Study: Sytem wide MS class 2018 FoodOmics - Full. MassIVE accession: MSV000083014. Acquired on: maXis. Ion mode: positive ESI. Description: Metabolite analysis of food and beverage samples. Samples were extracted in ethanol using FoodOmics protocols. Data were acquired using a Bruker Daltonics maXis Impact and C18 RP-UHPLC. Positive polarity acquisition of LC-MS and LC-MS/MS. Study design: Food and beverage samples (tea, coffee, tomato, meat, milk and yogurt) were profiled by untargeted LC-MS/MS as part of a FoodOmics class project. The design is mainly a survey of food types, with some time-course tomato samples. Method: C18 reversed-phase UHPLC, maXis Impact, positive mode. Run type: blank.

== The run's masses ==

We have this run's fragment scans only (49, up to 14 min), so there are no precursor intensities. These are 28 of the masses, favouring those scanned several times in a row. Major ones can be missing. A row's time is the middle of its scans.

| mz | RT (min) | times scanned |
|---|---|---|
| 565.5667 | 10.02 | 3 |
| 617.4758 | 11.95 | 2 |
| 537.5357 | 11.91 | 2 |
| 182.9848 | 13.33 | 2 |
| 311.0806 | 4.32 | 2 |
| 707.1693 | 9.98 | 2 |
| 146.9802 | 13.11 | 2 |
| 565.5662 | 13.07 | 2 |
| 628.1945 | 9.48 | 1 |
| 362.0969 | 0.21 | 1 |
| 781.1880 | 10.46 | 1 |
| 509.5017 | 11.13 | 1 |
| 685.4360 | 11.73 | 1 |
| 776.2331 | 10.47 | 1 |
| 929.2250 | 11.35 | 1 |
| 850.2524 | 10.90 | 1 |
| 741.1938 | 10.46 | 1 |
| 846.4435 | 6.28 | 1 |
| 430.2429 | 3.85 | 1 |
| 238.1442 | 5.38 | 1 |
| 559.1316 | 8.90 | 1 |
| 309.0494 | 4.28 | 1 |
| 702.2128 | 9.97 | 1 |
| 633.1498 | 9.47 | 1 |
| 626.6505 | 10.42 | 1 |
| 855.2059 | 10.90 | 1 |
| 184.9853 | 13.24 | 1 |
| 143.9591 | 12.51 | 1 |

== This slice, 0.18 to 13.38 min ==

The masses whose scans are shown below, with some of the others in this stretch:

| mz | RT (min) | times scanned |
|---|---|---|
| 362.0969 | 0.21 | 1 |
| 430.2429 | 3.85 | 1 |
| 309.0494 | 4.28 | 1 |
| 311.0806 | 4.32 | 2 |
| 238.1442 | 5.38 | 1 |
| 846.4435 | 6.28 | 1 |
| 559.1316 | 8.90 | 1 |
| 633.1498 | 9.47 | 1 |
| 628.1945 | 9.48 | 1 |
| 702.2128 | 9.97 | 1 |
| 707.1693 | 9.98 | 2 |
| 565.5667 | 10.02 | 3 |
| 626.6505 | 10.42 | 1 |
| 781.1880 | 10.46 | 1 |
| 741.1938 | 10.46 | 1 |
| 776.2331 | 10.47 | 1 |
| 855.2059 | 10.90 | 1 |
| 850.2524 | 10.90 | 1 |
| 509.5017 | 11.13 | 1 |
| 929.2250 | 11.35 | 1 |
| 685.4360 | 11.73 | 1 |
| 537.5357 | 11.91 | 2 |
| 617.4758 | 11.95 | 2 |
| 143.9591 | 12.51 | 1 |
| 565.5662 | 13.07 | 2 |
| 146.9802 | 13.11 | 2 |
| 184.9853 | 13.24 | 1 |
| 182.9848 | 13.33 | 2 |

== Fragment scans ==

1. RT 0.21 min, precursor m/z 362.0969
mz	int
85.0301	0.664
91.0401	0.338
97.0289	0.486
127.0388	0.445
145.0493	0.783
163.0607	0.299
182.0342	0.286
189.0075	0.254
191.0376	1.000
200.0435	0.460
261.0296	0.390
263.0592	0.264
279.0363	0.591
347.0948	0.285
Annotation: Mass differences fit C6H10O5 to 200.0435, C6H12O6 to 182.0342. Formula: undetermined. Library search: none.

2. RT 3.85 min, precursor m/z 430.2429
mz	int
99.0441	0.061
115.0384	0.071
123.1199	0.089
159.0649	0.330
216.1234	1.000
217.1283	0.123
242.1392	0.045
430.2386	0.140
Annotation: Likely COC(=O)CCC(=O)OCCN1C(C)(C)CC(OC(=O)CCC(=O)OC)CC1(C)C (C21H35NO8, [M+H]+). (p = 0.78). Class: Carboxylic acids and derivatives.
Candidates for C21H35NO8 [M+H]+, with the chance of each:
- COC(=O)CCC(=O)OCCN1C(C)(C)CC(OC(=O)CCC(=O)OC)CC1(C)C (78%)
- other (22%)
Annotated peaks:
- 99.0441 C5H7O2+
- 115.0384 C5H7O3+ (piece *C(=O)CCC(=O)OC)
- 159.0649 C7H11O4+ (piece *CCOC(=O)CCC(=O)OC)
- 216.1234 C10H18NO4+
- 242.1392 C12H20NO4+
- 430.2386 C21H36NO8+ (precursor)

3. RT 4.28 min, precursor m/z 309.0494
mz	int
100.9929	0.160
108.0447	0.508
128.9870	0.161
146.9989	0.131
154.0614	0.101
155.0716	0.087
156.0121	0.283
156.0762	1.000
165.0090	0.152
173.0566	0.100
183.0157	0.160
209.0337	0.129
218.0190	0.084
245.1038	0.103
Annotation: Mass differences fit C6H12O6 to 128.9870. Formula: undetermined. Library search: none.

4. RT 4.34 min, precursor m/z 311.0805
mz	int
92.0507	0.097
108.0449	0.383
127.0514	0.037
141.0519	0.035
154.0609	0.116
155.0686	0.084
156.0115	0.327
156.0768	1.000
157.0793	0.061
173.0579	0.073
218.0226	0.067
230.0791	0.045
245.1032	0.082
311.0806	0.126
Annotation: Likely Sulfadimethoxine, COc1cc(NS(=O)(=O)c2ccc(N)cc2)nc(OC)n1 (C12H14N4O4S, [M+H]+). (p = 0.79). Class: Benzene and substituted derivatives.
Candidates for C12H14N4O4S [M+H]+, with the chance of each:
- Sulfadimethoxine, COc1cc(NS(=O)(=O)c2ccc(N)cc2)nc(OC)n1 (79%)
- sulphamoprine, COc1cc(OC)nc(NS(=O)(=O)c2ccc(N)cc2)n1 (9%)
- Sulfadoxine, COc1ncnc(NS(=O)(=O)c2ccc(N)cc2)c1OC (5%)
- other (7%)
Annotated peaks:
- 108.0449 C6H6NO+
- 154.0609 C6H8N3O2+ (piece *Nc1cc(OC)nc(OC)n1)
- 156.0115 C6H6NO2S+ (piece *S(=O)(=O)c1ccc(N)cc1)
- 156.0768 C6H10N3O2+ (piece *Nc1cc(OC)nc(OC)n1)
- 218.0226 C6H8N3O4S+ (piece *S(=O)(=O)Nc1cc(OC)nc(OC)n1)
- 245.1032 C12H13N4O2+ (loss of H2O2S)
- 311.0806 C12H15N4O4S+ (precursor)

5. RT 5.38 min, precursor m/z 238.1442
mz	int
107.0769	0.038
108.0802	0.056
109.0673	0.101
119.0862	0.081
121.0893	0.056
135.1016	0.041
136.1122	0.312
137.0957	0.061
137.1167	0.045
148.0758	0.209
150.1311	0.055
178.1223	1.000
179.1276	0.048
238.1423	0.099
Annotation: Ion C13H20NO3+, likely [M+H]+ of C13H19NO3; structure open. (p = 0.86).
Annotated peaks:
- 108.0802 C7H10N+
- 119.0862 C9H11+
- 135.1016 C6H15O3+
- 136.1122 C9H14N+
- 137.0957 C9H13O+
- 148.0758 C9H10NO+ (loss of C4H10O2)
- 178.1223 C11H16NO+ (loss of C2H4O2)
- 238.1423 C13H20NO3+ (precursor)

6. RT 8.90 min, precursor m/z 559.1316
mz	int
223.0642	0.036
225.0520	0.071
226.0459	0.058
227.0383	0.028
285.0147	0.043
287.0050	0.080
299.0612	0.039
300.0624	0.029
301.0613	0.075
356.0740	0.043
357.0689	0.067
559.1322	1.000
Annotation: Reads as siloxane background ion. A better scan would help confirm this. (p = 0.93)

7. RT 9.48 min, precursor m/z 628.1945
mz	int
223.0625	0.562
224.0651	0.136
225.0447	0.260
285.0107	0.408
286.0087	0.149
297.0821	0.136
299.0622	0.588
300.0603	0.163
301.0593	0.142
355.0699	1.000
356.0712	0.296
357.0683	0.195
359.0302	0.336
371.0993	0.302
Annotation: Reads as siloxane background ion. (p = 0.95)

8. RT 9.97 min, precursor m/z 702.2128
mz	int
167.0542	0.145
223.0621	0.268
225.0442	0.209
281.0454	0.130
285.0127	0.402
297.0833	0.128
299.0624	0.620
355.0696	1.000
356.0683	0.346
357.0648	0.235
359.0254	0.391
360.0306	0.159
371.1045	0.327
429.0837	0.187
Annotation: Reads as siloxane background ion. (p = 0.95)

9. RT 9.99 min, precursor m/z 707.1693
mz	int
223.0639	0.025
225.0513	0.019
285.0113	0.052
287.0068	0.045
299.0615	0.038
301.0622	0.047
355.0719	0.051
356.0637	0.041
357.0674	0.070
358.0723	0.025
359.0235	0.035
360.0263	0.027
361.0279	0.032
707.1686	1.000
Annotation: Reads as siloxane background ion. A better scan would help confirm this. (p = 0.93)

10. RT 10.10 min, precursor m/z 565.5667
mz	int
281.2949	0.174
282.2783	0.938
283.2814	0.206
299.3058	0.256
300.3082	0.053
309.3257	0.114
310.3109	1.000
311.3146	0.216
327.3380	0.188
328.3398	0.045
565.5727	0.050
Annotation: [M+H]+ of C36H72N2O2; probably N-[2-(hexadecanoylamino)ethyl]octadecanamide, CCCCCCCCCCCCCCCCCC(=O)NCCNC(=O)CCCCCCCCCCCCCCC or a near isomer. (p = 0.73). Class: Fatty Acyls.
Annotated peaks:
- 281.2949 C18H37N2+
- 282.2783 C18H36NO+
- 299.3058 C18H39N2O+
- 309.3257 C20H41N2+
- 310.3109 C20H40NO+
- 327.3380 C20H43N2O+
- 565.5727 C36H73N2O2+ (precursor)

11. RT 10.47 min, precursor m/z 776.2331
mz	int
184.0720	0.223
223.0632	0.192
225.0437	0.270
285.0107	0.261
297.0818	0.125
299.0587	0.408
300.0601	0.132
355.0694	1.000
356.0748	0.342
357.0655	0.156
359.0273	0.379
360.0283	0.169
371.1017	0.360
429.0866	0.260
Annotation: Reads as siloxane background ion. (p = 0.95)

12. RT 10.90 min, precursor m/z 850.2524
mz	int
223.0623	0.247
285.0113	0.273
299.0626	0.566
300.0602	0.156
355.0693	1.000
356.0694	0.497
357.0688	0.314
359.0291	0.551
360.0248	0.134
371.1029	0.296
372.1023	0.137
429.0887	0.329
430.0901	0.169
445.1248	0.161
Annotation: Reads as siloxane background ion. (p = 0.95)

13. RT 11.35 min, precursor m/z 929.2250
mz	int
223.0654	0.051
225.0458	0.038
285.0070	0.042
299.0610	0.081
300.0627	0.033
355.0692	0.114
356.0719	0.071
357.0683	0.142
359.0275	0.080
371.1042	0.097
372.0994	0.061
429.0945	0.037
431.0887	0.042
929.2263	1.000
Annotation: Reads as siloxane background ion. (p = 0.95)

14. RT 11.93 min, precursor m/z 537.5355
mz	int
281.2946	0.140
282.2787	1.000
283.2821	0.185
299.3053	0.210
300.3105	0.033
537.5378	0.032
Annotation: [M+H]+ of C34H68N2O2; a weak lead is N-[2-(hexadecanoylamino)ethyl]hexadecanamide, CCCCCCCCCCCCCCCC(=O)NCCNC(=O)CCCCCCCCCCCCCCC or something close to it. (p = 0.68). Class: Fatty Acyls.
Annotated peaks:
- 281.2946 C18H37N2+
- 282.2787 C18H36NO+
- 299.3053 C18H39N2O+
- 537.5378 C34H69N2O2+ (precursor)

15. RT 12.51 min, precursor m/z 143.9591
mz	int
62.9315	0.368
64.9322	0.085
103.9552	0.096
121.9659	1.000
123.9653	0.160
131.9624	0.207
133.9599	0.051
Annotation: Reads as inorganic or metal-containing ion. (p = 0.80)

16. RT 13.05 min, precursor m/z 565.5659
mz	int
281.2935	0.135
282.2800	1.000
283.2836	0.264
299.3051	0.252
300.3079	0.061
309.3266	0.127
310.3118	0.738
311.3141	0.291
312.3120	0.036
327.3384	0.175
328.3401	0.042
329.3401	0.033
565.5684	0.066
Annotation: [M+H]+ of C36H72N2O2; probably N-[2-(hexadecanoylamino)ethyl]octadecanamide, CCCCCCCCCCCCCCCCCC(=O)NCCNC(=O)CCCCCCCCCCCCCCC or a near isomer. (p = 0.73). Class: Fatty Acyls.
Annotated peaks:
- 281.2935 C18H37N2+
- 282.2800 C18H36NO+
- 299.3051 C18H39N2O+
- 309.3266 C20H41N2+
- 310.3118 C20H40NO+
- 327.3384 C20H43N2O+
- 565.5684 C36H73N2O2+ (precursor)

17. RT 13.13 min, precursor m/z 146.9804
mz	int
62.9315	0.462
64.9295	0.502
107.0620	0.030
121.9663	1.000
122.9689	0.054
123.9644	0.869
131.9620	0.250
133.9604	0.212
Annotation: Reads as inorganic or metal-containing ion. (p = 0.80)

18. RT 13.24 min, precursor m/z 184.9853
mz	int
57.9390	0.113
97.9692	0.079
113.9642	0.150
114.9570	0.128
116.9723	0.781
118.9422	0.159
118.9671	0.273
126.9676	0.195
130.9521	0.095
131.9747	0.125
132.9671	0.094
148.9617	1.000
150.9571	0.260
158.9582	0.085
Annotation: Reads as inorganic or metal-containing ion. (p = 0.80)

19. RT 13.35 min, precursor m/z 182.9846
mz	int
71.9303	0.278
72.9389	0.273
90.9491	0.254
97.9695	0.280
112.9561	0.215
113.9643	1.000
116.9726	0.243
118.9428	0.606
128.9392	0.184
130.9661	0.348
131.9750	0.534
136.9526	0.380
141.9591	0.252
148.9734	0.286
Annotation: Reads as inorganic or metal-containing ion. (p = 0.80)

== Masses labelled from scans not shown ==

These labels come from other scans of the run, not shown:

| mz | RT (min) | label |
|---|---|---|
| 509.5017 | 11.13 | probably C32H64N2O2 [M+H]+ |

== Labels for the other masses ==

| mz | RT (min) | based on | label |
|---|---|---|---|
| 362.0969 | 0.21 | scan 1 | no label |
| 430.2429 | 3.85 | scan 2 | likely COC(=O)CCC(=O)OCCN1C(C)(C)CC(OC(=O)CCC(=O)OC)CC1(C)C, C21H35NO8 [M+H]+, usually a lab contaminant |
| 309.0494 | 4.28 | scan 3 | no label |
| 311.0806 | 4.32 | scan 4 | likely Sulfadimethoxine, C12H14N4O4S [M+H]+, often an added standard |
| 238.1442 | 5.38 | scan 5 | probably C13H19NO3 [M+H]+ |
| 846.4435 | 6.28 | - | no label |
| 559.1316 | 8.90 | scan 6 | probably a siloxane background ion |
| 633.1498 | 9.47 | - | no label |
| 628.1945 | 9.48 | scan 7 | probably a siloxane background ion |
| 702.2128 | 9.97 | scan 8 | probably a siloxane background ion |
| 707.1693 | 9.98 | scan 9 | probably a siloxane background ion |
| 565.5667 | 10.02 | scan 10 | likely N-[2-(hexadecanoylamino)ethyl]octadecanamide or an isomer, C36H72N2O2 [M+H]+, usually a lab contaminant |
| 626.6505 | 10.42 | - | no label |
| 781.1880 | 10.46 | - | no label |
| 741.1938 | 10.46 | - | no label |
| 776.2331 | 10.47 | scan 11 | probably a siloxane background ion |
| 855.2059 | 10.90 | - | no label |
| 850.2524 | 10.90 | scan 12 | probably a siloxane background ion |
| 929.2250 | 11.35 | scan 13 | probably a siloxane background ion |
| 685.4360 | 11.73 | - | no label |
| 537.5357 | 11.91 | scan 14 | tentatively N-[2-(hexadecanoylamino)ethyl]hexadecanamide or an isomer, C34H68N2O2 [M+H]+, usually a lab contaminant |
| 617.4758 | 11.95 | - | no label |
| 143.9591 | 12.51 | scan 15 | probably an inorganic or metal-containing ion |
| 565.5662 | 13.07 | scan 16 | likely N-[2-(hexadecanoylamino)ethyl]octadecanamide or an isomer, C36H72N2O2 [M+H]+, usually a lab contaminant |
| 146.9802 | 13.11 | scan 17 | probably an inorganic or metal-containing ion |
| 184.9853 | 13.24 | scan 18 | probably an inorganic or metal-containing ion |
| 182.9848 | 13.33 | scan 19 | probably an inorganic or metal-containing ion |